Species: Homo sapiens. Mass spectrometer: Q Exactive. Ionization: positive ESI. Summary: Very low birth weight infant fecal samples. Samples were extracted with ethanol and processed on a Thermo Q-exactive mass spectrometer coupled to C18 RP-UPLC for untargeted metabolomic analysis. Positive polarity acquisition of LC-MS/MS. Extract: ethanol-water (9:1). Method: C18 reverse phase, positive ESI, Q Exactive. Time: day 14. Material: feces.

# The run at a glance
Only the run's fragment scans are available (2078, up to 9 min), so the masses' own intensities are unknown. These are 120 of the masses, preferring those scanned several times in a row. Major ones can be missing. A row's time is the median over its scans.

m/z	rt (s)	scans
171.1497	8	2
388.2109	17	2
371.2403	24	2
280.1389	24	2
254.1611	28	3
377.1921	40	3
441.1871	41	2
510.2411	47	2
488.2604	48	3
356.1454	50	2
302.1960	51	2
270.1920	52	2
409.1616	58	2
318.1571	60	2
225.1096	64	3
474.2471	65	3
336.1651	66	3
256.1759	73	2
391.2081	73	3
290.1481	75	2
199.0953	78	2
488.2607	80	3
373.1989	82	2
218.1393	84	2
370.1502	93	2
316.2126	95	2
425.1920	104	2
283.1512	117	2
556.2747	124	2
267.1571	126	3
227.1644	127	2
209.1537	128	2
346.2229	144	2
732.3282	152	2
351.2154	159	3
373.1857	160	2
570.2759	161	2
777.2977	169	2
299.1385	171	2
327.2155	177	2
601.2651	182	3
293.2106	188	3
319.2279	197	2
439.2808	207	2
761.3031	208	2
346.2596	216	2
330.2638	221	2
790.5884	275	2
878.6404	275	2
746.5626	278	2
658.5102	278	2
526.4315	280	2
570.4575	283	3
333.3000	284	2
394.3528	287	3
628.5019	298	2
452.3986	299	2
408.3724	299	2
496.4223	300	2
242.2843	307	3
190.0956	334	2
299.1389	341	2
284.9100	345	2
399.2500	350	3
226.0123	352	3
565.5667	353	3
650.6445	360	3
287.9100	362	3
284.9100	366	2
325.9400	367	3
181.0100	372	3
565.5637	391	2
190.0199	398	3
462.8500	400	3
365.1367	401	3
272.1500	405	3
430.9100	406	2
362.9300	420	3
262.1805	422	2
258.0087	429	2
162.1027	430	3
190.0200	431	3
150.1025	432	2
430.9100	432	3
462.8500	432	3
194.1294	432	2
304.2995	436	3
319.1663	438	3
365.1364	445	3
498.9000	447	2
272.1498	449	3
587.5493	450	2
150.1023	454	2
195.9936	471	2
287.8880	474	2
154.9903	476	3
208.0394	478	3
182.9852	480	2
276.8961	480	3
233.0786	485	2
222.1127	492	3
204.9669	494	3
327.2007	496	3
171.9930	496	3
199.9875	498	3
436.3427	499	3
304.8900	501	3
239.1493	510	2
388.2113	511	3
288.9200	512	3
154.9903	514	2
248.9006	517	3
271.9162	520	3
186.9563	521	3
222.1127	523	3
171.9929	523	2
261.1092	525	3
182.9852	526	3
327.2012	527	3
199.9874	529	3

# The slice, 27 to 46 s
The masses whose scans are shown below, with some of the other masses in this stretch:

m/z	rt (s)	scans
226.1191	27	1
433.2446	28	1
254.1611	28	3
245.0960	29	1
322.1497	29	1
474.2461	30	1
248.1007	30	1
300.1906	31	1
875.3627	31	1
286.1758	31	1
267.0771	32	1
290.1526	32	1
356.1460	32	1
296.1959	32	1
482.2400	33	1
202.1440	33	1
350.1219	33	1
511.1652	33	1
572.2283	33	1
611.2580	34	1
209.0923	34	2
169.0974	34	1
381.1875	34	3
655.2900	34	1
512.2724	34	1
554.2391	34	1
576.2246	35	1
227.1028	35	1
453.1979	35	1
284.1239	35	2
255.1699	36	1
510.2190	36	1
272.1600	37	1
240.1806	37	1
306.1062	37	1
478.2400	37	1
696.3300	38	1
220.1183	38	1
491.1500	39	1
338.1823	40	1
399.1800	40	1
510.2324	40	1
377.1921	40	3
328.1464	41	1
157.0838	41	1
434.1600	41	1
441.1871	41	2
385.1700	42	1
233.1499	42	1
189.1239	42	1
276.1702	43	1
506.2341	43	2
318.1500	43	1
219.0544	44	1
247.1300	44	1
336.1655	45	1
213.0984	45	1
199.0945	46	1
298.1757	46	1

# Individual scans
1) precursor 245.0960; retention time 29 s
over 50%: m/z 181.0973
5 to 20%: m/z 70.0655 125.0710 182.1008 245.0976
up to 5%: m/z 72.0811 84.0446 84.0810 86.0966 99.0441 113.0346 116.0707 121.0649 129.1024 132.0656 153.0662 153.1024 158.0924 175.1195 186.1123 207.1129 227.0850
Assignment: Tentatively Cyclo(L-Pro-OMet), C[S+]([O-])CCC1NC(=O)C2CCCN2C1=O or a related isomer (C10H16N2O3S, [M+H]+). Likely class: Carboxylic acids and derivatives.
Assigned peaks: 245.0976 = precursor; 181.0973 = C9H13N2O2+ (loss of CH4OS); 132.0656 = C5H10NO3+ (loss of C5H7NS); 125.0710 = C6H9N2O+ (loss of C4H8O2S); 116.0707 = C5H10NO2+ (loss of C5H7NOS); 70.0655 = C4H8N+ (loss of C6H9NO3S)

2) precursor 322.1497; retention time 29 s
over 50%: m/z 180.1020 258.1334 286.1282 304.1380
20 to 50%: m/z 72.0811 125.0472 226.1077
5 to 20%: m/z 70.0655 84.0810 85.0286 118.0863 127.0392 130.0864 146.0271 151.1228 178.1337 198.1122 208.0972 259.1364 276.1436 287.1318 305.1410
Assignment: Ion C13H24NO8+, likely [M+H]+ of C13H23NO8; structure open.
Assigned peaks: 304.1380 = C13H22NO7+ (loss of H2O); 286.1282 = C13H20NO6+ (loss of 2 H2O); 276.1436 = C12H22NO6+ (loss of CH2O2); 258.1334 = C12H20NO5+ (loss of CH2O2 + H2O); 226.1077 = C11H16NO4+; 208.0972 = C11H14NO3+; 198.1122 = C10H16NO3+ (loss of C3H8O5); 180.1020 = C10H14NO2+; 130.0864 = C6H12NO2+ (loss of C7H12O6); 127.0392 = C6H7O3+ (loss of C7H17NO5); 125.0472 = C6H7NO2+•; 118.0863 = C5H12NO2+; 85.0286 = C4H5O2+; 84.0810 = C5H10N+; 72.0811 = C4H10N+; 70.0655 = C4H8N+

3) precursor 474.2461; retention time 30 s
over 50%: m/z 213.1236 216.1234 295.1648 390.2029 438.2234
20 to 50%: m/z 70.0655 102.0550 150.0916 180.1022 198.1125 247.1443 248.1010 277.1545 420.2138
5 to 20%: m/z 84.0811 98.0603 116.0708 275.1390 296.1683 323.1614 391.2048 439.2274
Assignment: Ion C21H36N3O9+, likely [M+H]+ of C21H35N3O9; structure open.
Assigned peaks: 438.2234 = C21H32N3O7+ (loss of 2 H2O); 420.2138 = C21H30N3O6+ (loss of 3 H2O); 390.2029 = C20H28N3O5+; 323.1614 = C16H23N2O5+ (loss of C5H13NO4); 295.1648 = C15H23N2O4+ (loss of C6H13NO5); 277.1545 = C15H21N2O3+ (loss of C6H15NO6); 247.1443 = C14H19N2O2+; 216.1234 = C10H18NO4+; 213.1236 = C10H17N2O3+; 198.1125 = C10H16NO3+; 180.1022 = C10H14NO2+; 150.0916 = C9H12NO+; 116.0708 = C5H10NO2+; 102.0550 = C4H8NO2+; 98.0603 = C5H8NO+; 84.0811 = C5H10N+; 70.0655 = C4H8N+
Candidates for C21H35N3O9 [M+H]+, with the chance of each: CC(C)C(NCC(=O)C(O)C(O)C(O)CO)C(=O)N1CCCC1C(=O)N1CCCC1C(=O)O (in silico): 0.21; other: 0.79

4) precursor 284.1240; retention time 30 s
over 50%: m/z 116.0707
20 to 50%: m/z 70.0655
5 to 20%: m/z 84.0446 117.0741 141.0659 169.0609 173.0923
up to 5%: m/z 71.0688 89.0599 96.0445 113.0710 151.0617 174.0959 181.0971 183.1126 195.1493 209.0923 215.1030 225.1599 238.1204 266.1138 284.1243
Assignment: Tentatively O=C1CCC(C(=O)NCC(=O)N2CCCC2C(=O)O)N1 or a related isomer (C12H17N3O5, [M+H]+).
Assigned peaks: 284.1243 = precursor; 173.0923 = C7H13N2O3+ (loss of C5H5NO2); 169.0609 = C7H9N2O3+ (loss of C5H9NO2); 141.0659 = C6H9N2O2+ (loss of C6H9NO3); 116.0707 = C5H10NO2+ (loss of C7H8N2O3); 84.0446 = C4H6NO+; 70.0655 = C4H8N+

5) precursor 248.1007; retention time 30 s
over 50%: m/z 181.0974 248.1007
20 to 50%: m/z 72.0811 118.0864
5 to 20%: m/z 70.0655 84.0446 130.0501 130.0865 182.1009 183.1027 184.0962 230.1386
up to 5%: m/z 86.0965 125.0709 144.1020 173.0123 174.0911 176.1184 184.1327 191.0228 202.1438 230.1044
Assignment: Best ion formula, uncertain: C10H15N3NaO3+.
Assigned peaks: 248.1007 = precursor; 184.0962 = C9H14NO3+ (loss of CHN2Na); 181.0974 = C9H13N2O2+ (loss of CH2NNaO); 144.1020 = C7H14NO2+ (loss of C3HN2NaO); 130.0865 = C6H12NO2+ (loss of C4H3N2NaO); 130.0501 = C5H8NO3+ (loss of C5H7N2Na); 125.0709 = C6H9N2O+ (loss of C4H6NNaO2); 118.0864 = C5H12NO2+ (loss of C5H3N2NaO); 86.0965 = C5H12N+ (loss of C5H3N2NaO3); 84.0446 = C4H6NO+ (loss of C6H9N2NaO2); 72.0811 = C4H10N+ (loss of C6H5N2NaO3); 70.0655 = C4H8N+ (loss of C6H7N2NaO3)

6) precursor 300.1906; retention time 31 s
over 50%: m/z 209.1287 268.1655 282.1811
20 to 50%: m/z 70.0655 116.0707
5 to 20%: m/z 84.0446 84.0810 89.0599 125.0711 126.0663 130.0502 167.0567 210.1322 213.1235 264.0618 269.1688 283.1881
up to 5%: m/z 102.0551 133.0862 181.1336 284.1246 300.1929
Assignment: Ranked ion formulas (unconfirmed): C14H26N3O4+ 0.69. If right, neutral C14H25N3O4, [M+H]+. Under C14H26N3O4+: fragment formulas: 282.1811 C14H24N3O3+, 268.1655 C13H22N3O3+, 213.1235 C10H17N2O3+, 209.1287 C11H17N2O2+, 181.1336 C10H17N2O+, 130.0502 C5H8NO3+, 126.0663 C5H8N3O+, 125.0711 C6H9N2O+, 116.0707 C5H10NO2+, 102.0551 C4H8NO2+, 84.0810 C5H10N+, 84.0446 C4H6NO+, 70.0655 C4H8N+. Losses from the precursor: H2O to 282.1811, CH4O to 268.1655, C3H9NO2 to 209.1287.

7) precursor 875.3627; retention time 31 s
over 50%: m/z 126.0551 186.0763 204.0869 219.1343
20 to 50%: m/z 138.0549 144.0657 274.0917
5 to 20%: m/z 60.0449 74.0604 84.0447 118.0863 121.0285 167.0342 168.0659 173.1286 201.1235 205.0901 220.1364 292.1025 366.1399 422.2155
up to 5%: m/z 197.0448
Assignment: Best ion formula, uncertain: C34H59N4O22+.
Assigned peaks: 366.1399 = C14H24NO10+; 292.1025 = C11H18NO8+; 274.0917 = C11H16NO7+; 219.1343 = C9H19N2O4+; 204.0869 = C8H14NO5+; 201.1235 = C9H17N2O3+; 186.0763 = C8H12NO4+; 173.1286 = C8H17N2O2+; 168.0659 = C8H10NO3+; 167.0342 = C8H7O4+; 144.0657 = C6H10NO3+; 138.0549 = C7H8NO2+; 126.0551 = C6H8NO2+; 121.0285 = C7H5O2+; 118.0863 = C5H12NO2+; 84.0447 = C4H6NO+; 74.0604 = C3H8NO+; 60.0449 = C2H6NO+

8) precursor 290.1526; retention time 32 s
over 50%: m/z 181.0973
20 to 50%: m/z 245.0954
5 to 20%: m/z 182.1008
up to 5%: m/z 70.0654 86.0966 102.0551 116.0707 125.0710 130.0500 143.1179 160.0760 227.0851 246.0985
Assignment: Best ion formula, uncertain: C12H24N3O3S+.
Assigned peaks: 245.0954 = C10H17N2O3S+ (loss of C2H7N); 181.0973 = C9H13N2O2+

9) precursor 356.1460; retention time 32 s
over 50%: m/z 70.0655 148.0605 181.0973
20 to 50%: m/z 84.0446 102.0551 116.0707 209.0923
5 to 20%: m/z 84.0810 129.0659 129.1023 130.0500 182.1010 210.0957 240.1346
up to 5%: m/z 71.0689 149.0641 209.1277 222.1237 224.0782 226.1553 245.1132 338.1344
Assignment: Ion C15H22N3O7+, likely [M+H]+ of C15H21N3O7; structure open.
Assigned peaks: 240.1346 = C11H18N3O3+ (loss of C4H4O4); 209.0923 = C10H13N2O3+ (loss of C5H9NO4); 181.0973 = C9H13N2O2+ (loss of C6H9NO5); 148.0605 = C5H10NO4+; 130.0500 = C5H8NO3+; 129.1023 = C6H13N2O+; 129.0659 = C5H9N2O2+; 116.0707 = C5H10NO2+; 102.0551 = C4H8NO2+; 84.0810 = C5H10N+; 84.0446 = C4H6NO+; 70.0655 = C4H8N+
Candidates, with the chance of each: O=C(O)CCC(NC(=O)C1CCCN1C(=O)C1CCC(=O)N1)C(=O)O as [M+H]+ (in silico): 0.18; Glu-Pro-Glu, NC(CCC(=O)O)C(=O)N1CCCC1C(=O)NC(CCC(=O)O)C(=O)O as [M+H-H2O]+: 0.04; other: 0.78

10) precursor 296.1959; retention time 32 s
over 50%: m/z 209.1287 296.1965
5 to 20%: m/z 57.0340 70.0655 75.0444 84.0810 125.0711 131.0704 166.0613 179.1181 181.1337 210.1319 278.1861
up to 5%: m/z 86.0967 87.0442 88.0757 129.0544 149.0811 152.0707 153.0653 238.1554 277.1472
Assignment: Ion C15H26N3O3+, likely [M+H]+ of C15H25N3O3; structure open.
Assigned peaks: 296.1965 = precursor; 278.1861 = C15H24N3O2+ (loss of H2O); 238.1554 = C12H20N3O2+ (loss of C3H6O); 209.1287 = C11H17N2O2+ (loss of C4H9NO); 181.1337 = C10H17N2O+ (loss of C5H9NO2); 179.1181 = C10H15N2O+ (loss of C5H11NO2); 166.0613 = C7H8N3O2+ (loss of C8H18O); 131.0704 = C6H11O3+ (loss of C9H15N3); 125.0711 = C6H9N2O+ (loss of C9H17NO2); 84.0810 = C5H10N+; 75.0444 = C3H7O2+; 70.0655 = C4H8N+; 57.0340 = C3H5O+

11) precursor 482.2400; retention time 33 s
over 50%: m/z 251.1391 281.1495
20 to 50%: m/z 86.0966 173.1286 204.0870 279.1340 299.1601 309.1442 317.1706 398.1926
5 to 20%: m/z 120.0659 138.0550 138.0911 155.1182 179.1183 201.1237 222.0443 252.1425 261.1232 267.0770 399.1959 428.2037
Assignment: By mass alone: 120.0659 C4H10NO3+, 86.0966 C5H12N+.

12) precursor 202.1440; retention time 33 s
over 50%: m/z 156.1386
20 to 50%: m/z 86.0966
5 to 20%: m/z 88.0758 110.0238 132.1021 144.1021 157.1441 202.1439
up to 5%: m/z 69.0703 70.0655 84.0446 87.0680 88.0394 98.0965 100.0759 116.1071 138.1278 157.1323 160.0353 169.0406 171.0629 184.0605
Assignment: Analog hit: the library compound | CC(C)CC(NCC(O)C(O)CO)C(=O)O | [M+H]+ | delta -34.0055 | -H2O2. 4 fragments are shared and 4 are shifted. That gives C10H19NO3 ([M+H]+). The formula is firmer than the structure.
Assigned peaks: 202.1439 = precursor; 156.1386 = C9H18NO+ (loss of CH2O2); 144.1021 = C7H14NO2+ (loss of C3H6O); 138.1278 = C9H16N+ (loss of CH2O2 + H2O); 132.1021 = C6H14NO2+ (loss of C4H6O); 98.0965 = C6H12N+ (loss of C4H8O3); 88.0394 = C3H6NO2+ (loss of C7H14O); 86.0966 = C5H12N+ (loss of C5H8O3); 70.0655 = C4H8N+ (loss of C6H12O3)

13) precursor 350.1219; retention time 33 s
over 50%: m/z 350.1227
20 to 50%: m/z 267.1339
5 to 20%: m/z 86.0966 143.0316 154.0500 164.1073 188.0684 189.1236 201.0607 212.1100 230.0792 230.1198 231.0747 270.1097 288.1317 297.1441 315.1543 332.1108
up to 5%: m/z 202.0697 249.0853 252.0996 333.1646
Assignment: Ion C15H21NNaO7+, likely [M+Na]+ of C15H21NO7; structure open. Likely class: Carboxylic acids and derivatives. This scan alone may not settle the call.
Assigned peaks: 350.1227 = precursor; 332.1108 = C15H19NNaO6+ (loss of H2O); 270.1097 = C14H17NNaO3+ (loss of CH4O4); 231.0747 = C9H13NO6+•; 230.0792 = C11H13NNaO3+ (loss of C4H8O4); 202.0697 = C6H13NNaO5+ (loss of C9H8O2); 188.0684 = C9H11NNaO2+ (loss of C6H10O5); 164.1073 = C10H14NO+ (loss of C5H7NaO6); 154.0500 = C7H8NO3+ (loss of C8H13NaO4); 143.0316 = C4H8NaO4+; 86.0966 = C5H12N+

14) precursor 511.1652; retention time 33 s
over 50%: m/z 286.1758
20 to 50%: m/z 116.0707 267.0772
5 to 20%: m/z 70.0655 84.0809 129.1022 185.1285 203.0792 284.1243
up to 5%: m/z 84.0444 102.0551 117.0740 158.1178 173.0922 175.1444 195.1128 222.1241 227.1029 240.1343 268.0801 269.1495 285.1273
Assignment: Elutes with scan 1, and together they fit one molecule, C10H16N2O3S, as [M+H]+ there and [2M+Na]+ here. That would make the ion C20H32N4NaO6S2+.
Assigned peaks: 286.1758 = C13H24N3O4+; 240.1343 = C11H18N3O3+; 203.0792 = C9H12N2NaO2+; 195.1128 = C10H15N2O2+; 185.1285 = C9H17N2O2+; 158.1178 = C8H16NO2+; 129.1022 = C6H13N2O+; 116.0707 = C5H10NO2+; 84.0809 = C5H10N+; 70.0655 = C4H8N+

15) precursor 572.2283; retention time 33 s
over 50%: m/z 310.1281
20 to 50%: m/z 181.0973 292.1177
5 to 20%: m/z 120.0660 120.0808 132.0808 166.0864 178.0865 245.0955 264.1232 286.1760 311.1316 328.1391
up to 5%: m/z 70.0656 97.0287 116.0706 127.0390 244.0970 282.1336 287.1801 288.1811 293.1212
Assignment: Ranked ion formulas (unconfirmed): C33H34NO8+ 0.28. By mass alone: 132.0808 C9H10N+, 120.0808 C8H10N+, 120.0660 C4H10NO3+.

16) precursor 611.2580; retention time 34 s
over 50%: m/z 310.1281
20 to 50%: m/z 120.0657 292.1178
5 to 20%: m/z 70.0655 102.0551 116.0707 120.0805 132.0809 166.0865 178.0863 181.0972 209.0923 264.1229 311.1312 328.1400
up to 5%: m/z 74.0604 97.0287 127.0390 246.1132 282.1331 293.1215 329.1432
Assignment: By mass alone: 132.0809 C9H10N+, 120.0805 C8H10N+, 120.0657 C4H10NO3+, 116.0707 C5H10NO2+, 102.0551 C4H8NO2+, 70.0655 C4H8N+.

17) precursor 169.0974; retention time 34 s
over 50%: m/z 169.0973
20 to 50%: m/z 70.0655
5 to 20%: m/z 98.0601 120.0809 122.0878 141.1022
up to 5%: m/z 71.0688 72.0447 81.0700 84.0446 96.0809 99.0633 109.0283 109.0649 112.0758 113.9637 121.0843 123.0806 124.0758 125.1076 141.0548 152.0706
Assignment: Ion C8H13N2O2+, likely [M+H]+ of C8H12N2O2; structure open.
Assigned peaks: 169.0973 = precursor; 141.1022 = C7H13N2O+ (loss of CO); 98.0601 = C5H8NO+ (loss of C3H5NO); 96.0809 = C6H10N+ (loss of C2H3NO2); 84.0446 = C4H6NO+ (loss of C4H7NO); 72.0447 = C3H6NO+ (loss of C5H7NO); 70.0655 = C4H8N+ (loss of C4H5NO2)
Candidates for C8H12N2O2 [M+H]+, with the chance of each: Cyclo(-Ala-Pro), CC1N=C(O)C2CCCN2C1=O: 0.48; other: 0.52

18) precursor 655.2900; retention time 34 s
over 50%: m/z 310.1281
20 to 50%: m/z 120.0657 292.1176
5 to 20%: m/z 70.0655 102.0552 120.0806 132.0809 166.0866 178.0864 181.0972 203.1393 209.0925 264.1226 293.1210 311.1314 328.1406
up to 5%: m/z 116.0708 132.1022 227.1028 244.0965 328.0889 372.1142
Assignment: Best ion formula, uncertain: C35H39N6O7+.
Assigned peaks: 372.1142 = C25H14N3O+; 292.1176 = C15H18NO5+; 264.1226 = C14H18NO4+; 209.0925 = C10H13N2O3+; 203.1393 = C9H19N2O3+; 181.0972 = C9H13N2O2+; 178.0864 = C10H12NO2+; 166.0866 = C9H12NO2+; 132.1022 = C6H14NO2+; 132.0809 = C9H10N+; 120.0806 = C8H10N+; 120.0657 = C4H10NO3+; 116.0708 = C5H10NO2+; 102.0552 = C4H8NO2+; 70.0655 = C4H8N+

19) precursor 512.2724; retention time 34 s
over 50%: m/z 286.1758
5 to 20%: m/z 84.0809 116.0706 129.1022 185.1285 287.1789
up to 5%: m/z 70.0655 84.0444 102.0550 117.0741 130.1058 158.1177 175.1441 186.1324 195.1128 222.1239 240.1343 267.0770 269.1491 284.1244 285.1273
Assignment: By mass alone: 116.0706 C5H10NO2+, 84.0809 C5H10N+.

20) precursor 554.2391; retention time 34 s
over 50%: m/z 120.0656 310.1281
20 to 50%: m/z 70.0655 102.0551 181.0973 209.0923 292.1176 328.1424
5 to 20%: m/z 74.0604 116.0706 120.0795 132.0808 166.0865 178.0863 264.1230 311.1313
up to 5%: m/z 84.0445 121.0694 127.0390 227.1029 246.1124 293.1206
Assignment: By mass alone: 132.0808 C9H10N+, 120.0656 C4H10NO3+, 116.0706 C5H10NO2+, 102.0551 C4H8NO2+, 74.0604 C3H8NO+, 70.0655 C4H8N+.

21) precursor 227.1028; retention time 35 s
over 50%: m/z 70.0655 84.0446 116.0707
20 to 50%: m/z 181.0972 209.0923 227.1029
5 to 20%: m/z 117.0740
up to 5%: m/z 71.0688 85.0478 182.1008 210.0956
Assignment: PyroGlu-Pro, C10H14N2O4, [M+H]+, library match (level 2). SMILES O=C1CCC(C(=O)N2CCCC2C(=O)O)N1.
Assigned peaks: 227.1029 = precursor; 209.0923 = C10H13N2O3+ (loss of H2O); 181.0972 = C9H13N2O2+ (loss of CH2O2); 116.0707 = C5H10NO2+ (loss of C5H5NO2); 84.0446 = C4H6NO+ (*C1CCC(=O)N1); 70.0655 = C4H8N+ pyrrolinium (proline/pyrrolidine immonium)

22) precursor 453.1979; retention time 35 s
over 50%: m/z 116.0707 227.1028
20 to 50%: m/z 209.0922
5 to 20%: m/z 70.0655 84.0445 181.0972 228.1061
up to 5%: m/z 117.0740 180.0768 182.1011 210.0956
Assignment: Appears at about the same time as scan 21, and the two masses fit one molecule, C10H14N2O4, as [M+H]+ there and [2M+H]+ here. That would make the ion C20H29N4O8+.
Assigned peaks: 227.1028 = C10H15N2O4+; 209.0922 = C10H13N2O3+; 181.0972 = C9H13N2O2+; 116.0707 = C5H10NO2+; 84.0445 = C4H6NO+; 70.0655 = C4H8N+

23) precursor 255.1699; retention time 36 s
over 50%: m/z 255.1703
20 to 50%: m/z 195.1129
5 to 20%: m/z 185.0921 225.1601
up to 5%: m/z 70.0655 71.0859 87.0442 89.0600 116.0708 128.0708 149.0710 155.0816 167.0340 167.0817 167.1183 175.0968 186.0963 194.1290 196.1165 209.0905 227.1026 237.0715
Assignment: Best ion formula, uncertain: C13H23N2O3+.
Assigned peaks: 255.1703 = precursor; 225.1601 = C12H21N2O2+ (loss of CH2O); 195.1129 = C10H15N2O2+ (loss of C3H8O); 185.0921 = C8H13N2O3+ (loss of C5H10); 167.1183 = C9H15N2O+ (loss of C4H8O2); 167.0817 = C8H11N2O2+ (loss of C5H12O); 155.0816 = C7H11N2O2+ (loss of C6H12O); 128.0708 = C6H10NO2+ (loss of C7H13NO); 116.0708 = C5H10NO2+ (loss of C8H13NO); 87.0442 = C4H7O2+ (loss of C9H16N2O); 71.0859 = C5H11+ (loss of C8H12N2O3); 70.0655 = C4H8N+ (loss of C9H15NO3)

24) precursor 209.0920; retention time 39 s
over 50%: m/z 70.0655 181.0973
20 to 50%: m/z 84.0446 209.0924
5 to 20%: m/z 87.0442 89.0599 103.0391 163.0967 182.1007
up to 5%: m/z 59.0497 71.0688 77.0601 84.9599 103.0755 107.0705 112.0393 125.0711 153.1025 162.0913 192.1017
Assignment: Comes out with scan 21, and together they fit one molecule, C10H14N2O4, as [M+H]+ there and [M+H-H2O]+ here. So this ion is probably C10H13N2O3+.
Assigned peaks: 209.0924 = precursor; 181.0973 = C9H13N2O2+ (loss of CO); 103.0391 = C4H7O3+ (loss of C6H6N2); 89.0599 = C4H9O2+ (loss of C6H4N2O); 87.0442 = C4H7O2+ (loss of C6H6N2O); 84.0446 = C4H6NO+ (loss of C6H7NO2); 70.0655 = C4H8N+ (loss of C6H5NO3)
Candidates, with the chance of each: 1,7-diazatricyclo[7.3.0.03,7]dodecane-2,6,8-trione, O=C1C2CCC(=O)N2C(=O)C2CCCN12 as [M+H]+: 0.21; Cyclo(Pro-Glu), O=C(O)CCC1NC(=O)C2CCCN2C1=O as [M+H-H2O]+: 0.10; PyroGlu-Pro, O=C1CCC(C(=O)N2CCCC2C(=O)O)N1 as [M+H-H2O]+: 0.06; other: 0.63

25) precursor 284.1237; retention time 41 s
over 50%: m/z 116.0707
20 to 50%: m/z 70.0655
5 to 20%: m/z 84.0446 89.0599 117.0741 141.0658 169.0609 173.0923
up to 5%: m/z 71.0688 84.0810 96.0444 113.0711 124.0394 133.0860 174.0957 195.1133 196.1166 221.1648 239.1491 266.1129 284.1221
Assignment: Tentatively O=C1CCC(C(=O)NCC(=O)N2CCCC2C(=O)O)N1 or a related isomer (C12H17N3O5, [M+H]+).
Assigned peaks: 284.1221 = precursor; 173.0923 = C7H13N2O3+ (loss of C5H5NO2); 169.0609 = C7H9N2O3+ (loss of C5H9NO2); 141.0658 = C6H9N2O2+ (loss of C6H9NO3); 116.0707 = C5H10NO2+ (loss of C7H8N2O3); 89.0599 = C4H9O2+ (loss of C8H9N3O3); 84.0446 = C4H6NO+; 70.0655 = C4H8N+

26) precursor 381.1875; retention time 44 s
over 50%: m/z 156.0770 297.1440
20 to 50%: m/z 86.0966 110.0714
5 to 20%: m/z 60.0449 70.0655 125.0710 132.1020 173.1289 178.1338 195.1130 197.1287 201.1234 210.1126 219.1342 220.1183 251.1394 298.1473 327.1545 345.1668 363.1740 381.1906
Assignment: Ion C15H29N2O9+, likely [M+H]+ of C15H28N2O9; structure open.
Assigned peaks: 381.1906 = precursor; 345.1668 = C15H25N2O7+ (loss of 2 H2O); 327.1545 = C15H23N2O6+ (loss of 3 H2O); 297.1440 = C14H21N2O5+; 251.1394 = C13H19N2O3+; 220.1183 = C9H18NO5+ (loss of C6H11NO4); 219.1342 = C9H19N2O4+ (loss of C6H10O5); 201.1234 = C9H17N2O3+ (loss of C6H12O6); 197.1287 = C10H17N2O2+ (loss of C5H12O7); 195.1130 = C10H15N2O2+; 173.1289 = C8H17N2O2+; 132.1020 = C6H14NO2+; 125.0710 = C6H9N2O+; 86.0966 = C5H12N+; 70.0655 = C4H8N+; 60.0449 = C2H6NO+

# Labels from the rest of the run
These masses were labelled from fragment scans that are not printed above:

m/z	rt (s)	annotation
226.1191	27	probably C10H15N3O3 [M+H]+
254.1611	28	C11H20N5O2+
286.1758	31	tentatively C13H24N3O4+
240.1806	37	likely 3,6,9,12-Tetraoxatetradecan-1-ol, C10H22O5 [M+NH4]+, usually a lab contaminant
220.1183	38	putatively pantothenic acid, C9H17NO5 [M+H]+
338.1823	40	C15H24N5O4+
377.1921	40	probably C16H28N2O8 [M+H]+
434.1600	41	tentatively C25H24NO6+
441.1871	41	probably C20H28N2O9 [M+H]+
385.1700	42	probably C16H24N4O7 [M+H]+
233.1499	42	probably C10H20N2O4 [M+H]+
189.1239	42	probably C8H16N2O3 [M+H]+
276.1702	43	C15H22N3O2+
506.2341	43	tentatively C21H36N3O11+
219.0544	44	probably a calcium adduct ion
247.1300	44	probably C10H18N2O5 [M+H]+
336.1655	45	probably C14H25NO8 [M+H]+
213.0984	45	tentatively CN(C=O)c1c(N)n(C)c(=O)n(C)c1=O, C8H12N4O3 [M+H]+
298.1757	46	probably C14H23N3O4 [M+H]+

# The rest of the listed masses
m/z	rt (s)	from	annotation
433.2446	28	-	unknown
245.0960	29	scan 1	tentatively Cyclo(L-Pro-OMet) or an isomer, C10H16N2O3S [M+H]+
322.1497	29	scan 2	probably C13H23NO8 [M+H]+
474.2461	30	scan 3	probably C21H35N3O9 [M+H]+
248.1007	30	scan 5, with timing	probably [M+Na]+ of the molecule that gives 226.1191 (C10H15N3O3)
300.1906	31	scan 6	unknown
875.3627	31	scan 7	tentatively C34H59N4O22+
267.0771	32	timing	probably [M+Na]+ of the molecule that gives 245.0960 (tentatively Cyclo(L-Pro-OMet) or an isomer)
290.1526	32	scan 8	tentatively C12H24N3O3S+
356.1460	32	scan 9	probably C15H21N3O7 [M+H]+
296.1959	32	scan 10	probably C15H25N3O3 [M+H]+
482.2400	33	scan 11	unknown
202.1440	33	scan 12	probably C10H19NO3 [M+H]+
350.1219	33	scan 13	probably C15H21NO7 [M+Na]+
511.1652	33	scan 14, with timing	probably [2M+Na]+ of the molecule that gives 245.0960 (tentatively Cyclo(L-Pro-OMet) or an isomer)
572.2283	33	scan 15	unknown
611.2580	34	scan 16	unknown
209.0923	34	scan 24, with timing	probably [M+H-H2O]+ of the molecule that gives 227.1028 (putatively PyroGlu-Pro)
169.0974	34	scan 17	probably C8H12N2O2 [M+H]+
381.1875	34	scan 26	probably C15H28N2O9 [M+H]+
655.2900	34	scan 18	tentatively C35H39N6O7+
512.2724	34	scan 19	unknown
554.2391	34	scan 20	unknown
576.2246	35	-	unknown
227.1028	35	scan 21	putatively PyroGlu-Pro, C10H14N2O4 [M+H]+
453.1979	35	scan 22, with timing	probably [2M+H]+ of the molecule that gives 227.1028 (putatively PyroGlu-Pro)
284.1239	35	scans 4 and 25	tentatively O=C1CCC(C(=O)NCC(=O)N2CCCC2C(=O)O)N1 or an isomer, C12H17N3O5 [M+H]+
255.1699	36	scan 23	tentatively C13H23N2O3+
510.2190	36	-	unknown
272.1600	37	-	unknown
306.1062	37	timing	probably [M+Na]+ of the molecule that gives 284.1239 (tentatively O=C1CCC(C(=O)NCC(=O)N2CCCC2C(=O)O)N1 or an isomer)
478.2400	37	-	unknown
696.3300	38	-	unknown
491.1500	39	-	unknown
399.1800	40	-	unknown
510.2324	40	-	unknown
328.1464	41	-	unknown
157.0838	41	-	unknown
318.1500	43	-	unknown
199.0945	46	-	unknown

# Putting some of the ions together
- At 27 s, 2 masses probably come from one molecule, C10H15N3O3: 226.1191 [M+H]+ and 248.1007 [M+Na]+.
- At 29 s, 3 masses probably come from one molecule, tentatively Cyclo(L-Pro-OMet) or an isomer (C10H16N2O3S): 245.0960 [M+H]+, 267.0771 [M+Na]+ and 511.1652 [2M+Na]+.
- At 35 s, 3 masses probably come from one molecule, putatively PyroGlu-Pro (C10H14N2O4): 227.1028 [M+H]+, 209.0923 [M+H-H2O]+ and 453.1979 [2M+H]+.
- At 35 s, 2 masses probably come from one molecule, tentatively O=C1CCC(C(=O)NCC(=O)N2CCCC2C(=O)O)N1 or an isomer (C12H17N3O5): 284.1239 [M+H]+ and 306.1062 [M+Na]+.